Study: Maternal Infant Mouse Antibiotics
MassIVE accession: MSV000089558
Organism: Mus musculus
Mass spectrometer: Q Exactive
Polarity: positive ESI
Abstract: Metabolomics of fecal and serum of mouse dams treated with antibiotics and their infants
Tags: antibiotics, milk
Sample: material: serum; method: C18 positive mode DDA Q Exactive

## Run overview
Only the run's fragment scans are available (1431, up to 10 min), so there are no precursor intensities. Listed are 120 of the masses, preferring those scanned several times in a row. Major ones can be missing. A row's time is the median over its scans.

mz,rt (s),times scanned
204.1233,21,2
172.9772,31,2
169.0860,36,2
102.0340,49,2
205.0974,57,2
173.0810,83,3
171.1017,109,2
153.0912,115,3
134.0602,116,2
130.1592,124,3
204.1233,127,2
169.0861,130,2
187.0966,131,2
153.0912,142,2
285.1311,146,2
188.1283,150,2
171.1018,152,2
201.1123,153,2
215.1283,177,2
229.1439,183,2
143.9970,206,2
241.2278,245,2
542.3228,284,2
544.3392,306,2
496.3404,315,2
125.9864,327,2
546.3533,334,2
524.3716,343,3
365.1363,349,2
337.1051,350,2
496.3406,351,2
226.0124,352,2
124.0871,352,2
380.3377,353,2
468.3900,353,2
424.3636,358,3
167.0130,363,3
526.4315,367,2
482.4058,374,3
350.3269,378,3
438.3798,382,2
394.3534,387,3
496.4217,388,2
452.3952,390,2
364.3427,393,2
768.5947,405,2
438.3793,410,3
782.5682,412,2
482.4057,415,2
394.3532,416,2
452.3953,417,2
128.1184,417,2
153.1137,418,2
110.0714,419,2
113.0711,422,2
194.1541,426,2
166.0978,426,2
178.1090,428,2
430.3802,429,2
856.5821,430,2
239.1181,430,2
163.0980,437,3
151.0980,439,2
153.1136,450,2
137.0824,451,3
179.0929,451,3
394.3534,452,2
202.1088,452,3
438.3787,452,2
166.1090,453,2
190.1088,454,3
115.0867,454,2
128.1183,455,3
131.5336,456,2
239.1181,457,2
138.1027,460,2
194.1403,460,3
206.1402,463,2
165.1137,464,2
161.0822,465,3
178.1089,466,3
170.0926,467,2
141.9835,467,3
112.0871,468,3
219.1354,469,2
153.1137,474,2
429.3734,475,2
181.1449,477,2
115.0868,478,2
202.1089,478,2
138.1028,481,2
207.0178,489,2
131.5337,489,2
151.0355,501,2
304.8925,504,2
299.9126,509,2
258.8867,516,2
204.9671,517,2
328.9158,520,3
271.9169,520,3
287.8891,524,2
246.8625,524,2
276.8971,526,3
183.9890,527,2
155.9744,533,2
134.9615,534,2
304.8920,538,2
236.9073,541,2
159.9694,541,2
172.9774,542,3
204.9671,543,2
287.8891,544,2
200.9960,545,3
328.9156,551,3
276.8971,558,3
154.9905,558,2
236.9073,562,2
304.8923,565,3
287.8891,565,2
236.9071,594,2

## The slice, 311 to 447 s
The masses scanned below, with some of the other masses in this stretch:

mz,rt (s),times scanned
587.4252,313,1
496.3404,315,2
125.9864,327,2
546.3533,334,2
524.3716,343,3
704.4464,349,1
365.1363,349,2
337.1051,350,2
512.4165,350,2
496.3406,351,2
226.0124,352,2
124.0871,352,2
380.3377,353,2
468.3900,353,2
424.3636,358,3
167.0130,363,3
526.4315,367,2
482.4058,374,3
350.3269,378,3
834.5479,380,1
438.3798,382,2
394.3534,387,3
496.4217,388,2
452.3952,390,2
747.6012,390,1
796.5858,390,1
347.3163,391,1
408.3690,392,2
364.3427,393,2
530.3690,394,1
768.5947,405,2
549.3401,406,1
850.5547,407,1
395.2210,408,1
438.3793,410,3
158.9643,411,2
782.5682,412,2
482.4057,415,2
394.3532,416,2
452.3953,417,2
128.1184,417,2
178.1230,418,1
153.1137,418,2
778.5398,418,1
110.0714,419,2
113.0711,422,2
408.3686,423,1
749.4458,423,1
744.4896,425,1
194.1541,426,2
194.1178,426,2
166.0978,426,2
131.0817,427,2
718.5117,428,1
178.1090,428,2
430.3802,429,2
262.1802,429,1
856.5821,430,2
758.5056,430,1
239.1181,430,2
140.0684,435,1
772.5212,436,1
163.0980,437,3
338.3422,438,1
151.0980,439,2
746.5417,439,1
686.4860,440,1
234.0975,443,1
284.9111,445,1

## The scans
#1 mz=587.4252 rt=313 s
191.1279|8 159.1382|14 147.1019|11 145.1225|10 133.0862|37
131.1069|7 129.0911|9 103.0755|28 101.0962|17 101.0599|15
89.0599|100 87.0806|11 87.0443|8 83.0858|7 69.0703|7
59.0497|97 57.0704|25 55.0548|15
Low-mass fragments fit 133.0862 C6H13O3+, 103.0755 C5H11O2+, 89.0599 C4H9O2+, 59.0497 C3H7O+, 57.0704 C4H9+. Often a marker: 133.0862 (polyethylene glycol unit), 89.0599 (polyethylene glycol unit); isomers are possible.

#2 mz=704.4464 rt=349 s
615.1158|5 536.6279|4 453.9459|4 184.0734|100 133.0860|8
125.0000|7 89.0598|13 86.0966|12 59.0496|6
Formula candidates: C36H63N3NaO9+ 0.58. Top candidate: [M+Na]+ of C36H63N3O9. Under C36H63N3NaO9+: assigned product ions: 86.0966 C5H12N+, 59.0496 C3H7O+.

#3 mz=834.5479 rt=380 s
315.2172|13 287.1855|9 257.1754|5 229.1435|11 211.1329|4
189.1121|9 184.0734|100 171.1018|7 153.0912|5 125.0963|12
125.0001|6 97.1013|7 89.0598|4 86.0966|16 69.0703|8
Ion formula probably C41H82NNaO12P+. Another ion of the same compound would help confirm this. Estimated probability 0.89.

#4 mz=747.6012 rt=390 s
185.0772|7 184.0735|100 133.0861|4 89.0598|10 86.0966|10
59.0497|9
Formula candidates: C41H84N2O7P+ 0.56. Top candidate: [M+H]+ of C41H83N2O7P. Low-mass fragments fit 89.0598 C4H9O2+, 86.0966 C5H12N+, 59.0497 C3H7O+.

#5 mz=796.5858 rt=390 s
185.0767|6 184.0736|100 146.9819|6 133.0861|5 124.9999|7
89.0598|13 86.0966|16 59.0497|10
Low-mass fragments fit 133.0861 C6H13O3+, 89.0598 C4H9O2+, 86.0966 C5H12N+, 59.0497 C3H7O+.

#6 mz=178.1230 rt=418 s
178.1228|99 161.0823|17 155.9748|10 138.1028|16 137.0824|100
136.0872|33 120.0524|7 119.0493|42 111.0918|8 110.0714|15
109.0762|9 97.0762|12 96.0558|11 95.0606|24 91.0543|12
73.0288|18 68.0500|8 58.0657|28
Composition C11H16NO+; not identified further.

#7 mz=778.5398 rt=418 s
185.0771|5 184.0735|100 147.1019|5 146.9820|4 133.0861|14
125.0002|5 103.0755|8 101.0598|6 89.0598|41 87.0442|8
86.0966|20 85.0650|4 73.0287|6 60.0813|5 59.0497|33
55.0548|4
Fragments: 184.0735 C5H15NO4P+, 86.0966 C5H12N+, 59.0497 C3H7O+. Likely formula C44H76NO8P ([M+H]+, ion C44H77NO8P+). Estimated probability 0.83.

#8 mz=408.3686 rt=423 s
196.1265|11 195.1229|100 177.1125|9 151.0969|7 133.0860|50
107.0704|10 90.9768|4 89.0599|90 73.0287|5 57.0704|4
Tentatively 2-[2-[2-(2-tetradecoxyethoxy)ethoxy]ethoxy]ethanol, CCCCCCCCCCCCCCOCCOCCOCCOCCO or a related isomer (C22H46O5, [M+NH4]+). Estimated probability 0.63. Class: Organooxygen compounds.

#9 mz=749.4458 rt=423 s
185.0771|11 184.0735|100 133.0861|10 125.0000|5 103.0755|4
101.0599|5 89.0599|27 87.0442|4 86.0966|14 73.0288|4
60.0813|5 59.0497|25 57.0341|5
Low-mass fragments fit 133.0861 C6H13O3+, 89.0599 C4H9O2+, 86.0966 C5H12N+, 59.0497 C3H7O+. Often a marker: 89.0599 (polyethylene glycol unit); isomers are possible.

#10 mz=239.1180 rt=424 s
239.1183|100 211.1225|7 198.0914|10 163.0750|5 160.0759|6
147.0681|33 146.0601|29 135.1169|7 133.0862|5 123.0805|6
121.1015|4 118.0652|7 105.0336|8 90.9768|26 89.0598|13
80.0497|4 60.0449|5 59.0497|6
Ion formula probably C15H15N2O+. A better scan would help confirm this. Estimated probability 0.81.

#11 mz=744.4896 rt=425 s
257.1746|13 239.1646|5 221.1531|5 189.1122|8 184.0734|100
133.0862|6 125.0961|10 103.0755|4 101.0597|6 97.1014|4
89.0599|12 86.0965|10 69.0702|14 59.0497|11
Low-mass fragments fit 125.0961 C8H13O+, 89.0599 C4H9O2+, 86.0965 C5H12N+, 69.0702 C5H9+, 59.0497 C3H7O+.

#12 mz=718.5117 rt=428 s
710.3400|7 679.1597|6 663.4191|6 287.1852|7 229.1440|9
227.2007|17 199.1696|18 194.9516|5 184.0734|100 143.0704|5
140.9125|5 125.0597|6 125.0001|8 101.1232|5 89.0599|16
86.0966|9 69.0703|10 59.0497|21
Low-mass fragments fit 125.0597 C7H9O2+, 89.0599 C4H9O2+, 86.0966 C5H12N+, 69.0703 C5H9+, 59.0497 C3H7O+. Often a marker: 89.0599 (polyethylene glycol unit); isomers are possible.

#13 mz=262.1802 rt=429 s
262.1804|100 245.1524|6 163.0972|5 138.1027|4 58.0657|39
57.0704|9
Assigned ions: 58.0657 C3H8N+, 57.0704 C4H9+. Composition C16H24NO2+; not identified further. Estimated probability 0.96.

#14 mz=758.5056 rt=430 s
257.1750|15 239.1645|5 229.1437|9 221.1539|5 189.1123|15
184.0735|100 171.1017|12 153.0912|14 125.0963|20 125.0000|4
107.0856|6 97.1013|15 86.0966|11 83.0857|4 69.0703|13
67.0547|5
Low-mass fragments fit 171.1017 C9H15O3+, 153.0912 C9H13O2+, 125.0963 C8H13O+, 97.1013 C7H13+, 69.0703 C5H9+.

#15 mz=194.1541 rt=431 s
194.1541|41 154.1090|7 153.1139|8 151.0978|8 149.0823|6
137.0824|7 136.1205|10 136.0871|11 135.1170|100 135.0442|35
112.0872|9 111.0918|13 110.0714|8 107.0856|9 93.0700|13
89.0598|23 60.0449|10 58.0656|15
Likely formula C12H19NO ([M+H]+, ion C12H20NO+). A better scan would help confirm this. Estimated probability 0.83.

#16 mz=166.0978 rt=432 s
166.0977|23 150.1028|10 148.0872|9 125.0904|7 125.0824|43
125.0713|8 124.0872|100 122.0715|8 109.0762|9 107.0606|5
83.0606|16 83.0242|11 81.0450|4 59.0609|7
Likely formula C8H11N3O ([M+H]+, ion C8H12N3O+). Estimated probability 0.88.
Structure candidates for C8H11N3O [M+H]+, most likely first: N-(2,5-dimethylpyrimidin-4-yl)acetamide, CC(=O)Nc1nc(C)ncc1C (in silico): 9%; CC(=O)Nc1cnc(C)nc1C (in silico): 4%; CC(=O)Nc1nc(C)cnc1C (in silico): 4%; something else: 83%

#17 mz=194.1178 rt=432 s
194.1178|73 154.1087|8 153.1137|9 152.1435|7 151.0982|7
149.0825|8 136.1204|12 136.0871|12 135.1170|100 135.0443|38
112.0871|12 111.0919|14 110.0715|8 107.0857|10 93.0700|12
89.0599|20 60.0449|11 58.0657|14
Ion formula probably C11H16NO2+. The call may need more than this one scan. Estimated probability 0.76.

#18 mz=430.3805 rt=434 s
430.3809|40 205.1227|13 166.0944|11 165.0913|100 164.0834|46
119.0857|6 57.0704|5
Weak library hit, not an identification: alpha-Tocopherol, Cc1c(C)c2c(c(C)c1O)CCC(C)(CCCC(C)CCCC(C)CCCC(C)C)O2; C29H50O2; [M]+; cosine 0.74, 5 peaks. Low-mass fragments fit 165.0913 C10H13O2+, 119.0857 C9H11+.

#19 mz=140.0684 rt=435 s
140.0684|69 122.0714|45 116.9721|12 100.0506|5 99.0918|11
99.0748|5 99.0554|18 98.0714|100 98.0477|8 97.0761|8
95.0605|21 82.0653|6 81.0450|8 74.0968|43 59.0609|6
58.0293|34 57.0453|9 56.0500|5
Composition C5H11NNaO2+; not identified further. Another ion of the same compound would help confirm this.

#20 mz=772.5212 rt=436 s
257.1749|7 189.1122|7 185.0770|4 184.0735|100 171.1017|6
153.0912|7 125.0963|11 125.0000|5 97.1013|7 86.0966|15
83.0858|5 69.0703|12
Low-mass fragments fit 153.0912 C9H13O2+, 125.0963 C8H13O+, 97.1013 C7H13+, 86.0966 C5H12N+, 69.0703 C5H9+.

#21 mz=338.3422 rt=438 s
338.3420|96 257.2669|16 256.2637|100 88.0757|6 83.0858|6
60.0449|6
[M+H]+ of C22H43NO; probably N-cyclohexylhexadecanamide, CCCCCCCCCCCCCCCC(=O)NC1CCCCC1 or a near isomer. Estimated probability 0.73.

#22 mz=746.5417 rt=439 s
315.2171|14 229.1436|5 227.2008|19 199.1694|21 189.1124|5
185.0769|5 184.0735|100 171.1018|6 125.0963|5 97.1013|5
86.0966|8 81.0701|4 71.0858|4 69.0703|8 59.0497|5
Low-mass fragments fit 171.1018 C9H15O3+, 125.0963 C8H13O+, 97.1013 C7H13+, 86.0966 C5H12N+, 69.0703 C5H9+.

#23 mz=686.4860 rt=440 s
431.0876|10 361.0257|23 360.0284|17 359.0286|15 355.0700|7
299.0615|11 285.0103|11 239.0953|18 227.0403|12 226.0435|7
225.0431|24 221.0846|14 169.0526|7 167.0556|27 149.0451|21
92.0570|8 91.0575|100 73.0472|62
Ion formula probably C37H68NO10+. A better scan would help confirm this.

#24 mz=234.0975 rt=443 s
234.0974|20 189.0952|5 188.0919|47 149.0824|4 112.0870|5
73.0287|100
Ion formula probably C9H16NO6+. Estimated probability 0.54.
Structure candidates for C9H15NO6 [M+H]+, most likely first: 2-[bis(2-formyloxyethyl)amino]ethyl formate, O=COCCN(CCOC=O)CCOC=O: 26%; something else: 74%

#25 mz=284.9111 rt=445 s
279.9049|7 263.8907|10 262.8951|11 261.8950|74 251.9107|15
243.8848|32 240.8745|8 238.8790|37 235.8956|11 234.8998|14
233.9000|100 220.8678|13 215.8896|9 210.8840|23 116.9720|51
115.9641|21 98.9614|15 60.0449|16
Reads as inorganic or metal-containing ion. Estimated probability 0.80.

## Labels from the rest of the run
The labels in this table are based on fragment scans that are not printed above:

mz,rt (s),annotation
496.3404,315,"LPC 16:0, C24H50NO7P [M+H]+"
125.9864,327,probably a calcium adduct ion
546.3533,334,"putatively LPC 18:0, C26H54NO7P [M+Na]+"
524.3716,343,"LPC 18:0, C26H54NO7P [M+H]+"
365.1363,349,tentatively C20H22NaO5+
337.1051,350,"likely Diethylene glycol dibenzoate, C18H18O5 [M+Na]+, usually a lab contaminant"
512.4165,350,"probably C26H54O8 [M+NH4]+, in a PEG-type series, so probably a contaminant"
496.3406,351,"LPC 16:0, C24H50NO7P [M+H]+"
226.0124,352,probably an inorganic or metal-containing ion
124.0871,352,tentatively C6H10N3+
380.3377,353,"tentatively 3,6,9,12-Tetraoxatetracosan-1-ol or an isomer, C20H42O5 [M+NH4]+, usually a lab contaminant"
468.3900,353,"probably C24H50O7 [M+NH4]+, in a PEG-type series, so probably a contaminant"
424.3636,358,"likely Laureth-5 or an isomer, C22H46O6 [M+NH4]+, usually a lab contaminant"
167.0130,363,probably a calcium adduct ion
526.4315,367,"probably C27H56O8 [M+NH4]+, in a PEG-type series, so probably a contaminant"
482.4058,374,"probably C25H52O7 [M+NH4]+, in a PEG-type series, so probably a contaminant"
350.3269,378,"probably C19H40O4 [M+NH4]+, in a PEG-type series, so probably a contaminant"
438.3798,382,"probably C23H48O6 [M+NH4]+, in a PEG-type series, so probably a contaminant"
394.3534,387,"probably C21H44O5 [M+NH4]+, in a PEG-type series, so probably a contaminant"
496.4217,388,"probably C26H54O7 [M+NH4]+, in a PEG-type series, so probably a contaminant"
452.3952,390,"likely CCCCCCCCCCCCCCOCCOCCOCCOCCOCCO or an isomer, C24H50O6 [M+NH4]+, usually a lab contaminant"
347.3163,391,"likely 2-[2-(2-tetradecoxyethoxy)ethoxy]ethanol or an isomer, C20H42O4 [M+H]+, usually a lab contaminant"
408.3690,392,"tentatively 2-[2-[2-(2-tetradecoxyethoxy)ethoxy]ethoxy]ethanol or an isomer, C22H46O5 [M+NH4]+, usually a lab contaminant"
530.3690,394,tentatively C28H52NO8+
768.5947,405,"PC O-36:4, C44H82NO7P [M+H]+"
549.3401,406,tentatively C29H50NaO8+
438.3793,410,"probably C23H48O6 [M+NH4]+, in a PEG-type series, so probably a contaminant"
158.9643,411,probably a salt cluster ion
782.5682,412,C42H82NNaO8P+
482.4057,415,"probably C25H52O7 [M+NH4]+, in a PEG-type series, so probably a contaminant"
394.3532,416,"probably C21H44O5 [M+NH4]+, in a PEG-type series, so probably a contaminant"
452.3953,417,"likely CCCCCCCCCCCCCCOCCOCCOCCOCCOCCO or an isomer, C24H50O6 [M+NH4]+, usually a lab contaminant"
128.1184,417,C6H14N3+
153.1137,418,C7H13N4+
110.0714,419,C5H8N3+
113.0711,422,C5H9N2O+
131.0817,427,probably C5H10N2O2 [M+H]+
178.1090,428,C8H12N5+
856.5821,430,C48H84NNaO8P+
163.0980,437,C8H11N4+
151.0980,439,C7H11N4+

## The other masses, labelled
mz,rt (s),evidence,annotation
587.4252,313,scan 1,unlabelled
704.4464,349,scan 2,unlabelled
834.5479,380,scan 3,tentatively C41H82NNaO12P+
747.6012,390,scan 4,unlabelled
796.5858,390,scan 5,unlabelled
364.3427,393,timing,"probably [M+NH4]+ of the molecule that gives 347.3163 (likely 2-[2-(2-tetradecoxyethoxy)ethoxy]ethanol or an isomer), usually a lab contaminant"
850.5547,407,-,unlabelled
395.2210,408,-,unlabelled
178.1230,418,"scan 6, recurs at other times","probably C11H16NO+ (perhaps background, or a peak's tail)"
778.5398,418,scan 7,probably C44H76NO8P [M+H]+
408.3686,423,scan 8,"tentatively 2-[2-[2-(2-tetradecoxyethoxy)ethoxy]ethoxy]ethanol or an isomer, C22H46O5 [M+NH4]+, usually a lab contaminant"
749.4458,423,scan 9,unlabelled
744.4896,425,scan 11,unlabelled
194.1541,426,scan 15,probably C12H19NO [M+H]+
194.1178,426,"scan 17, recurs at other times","tentatively C11H16NO2+ (perhaps background, or a peak's tail)"
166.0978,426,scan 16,probably C8H11N3O [M+H]+
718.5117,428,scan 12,unlabelled
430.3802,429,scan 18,unlabelled
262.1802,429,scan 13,C16H24NO2+
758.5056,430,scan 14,unlabelled
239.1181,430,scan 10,tentatively C15H15N2O+
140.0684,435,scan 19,probably C5H11NNaO2+
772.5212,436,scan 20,unlabelled
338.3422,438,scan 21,"likely N-cyclohexylhexadecanamide or an isomer, C22H43NO [M+H]+, usually a lab contaminant"
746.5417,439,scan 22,unlabelled
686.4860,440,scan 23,tentatively C37H68NO10+
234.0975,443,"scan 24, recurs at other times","tentatively C9H16NO6+ (perhaps background, or a peak's tail)"
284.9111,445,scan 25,probably an inorganic or metal-containing ion

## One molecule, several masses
- At 391 s, 2 masses probably come from one molecule, likely 2-[2-(2-tetradecoxyethoxy)ethoxy]ethanol or an isomer (C20H42O4), usually a lab contaminant: 347.3163 [M+H]+ and 364.3427 [M+NH4]+.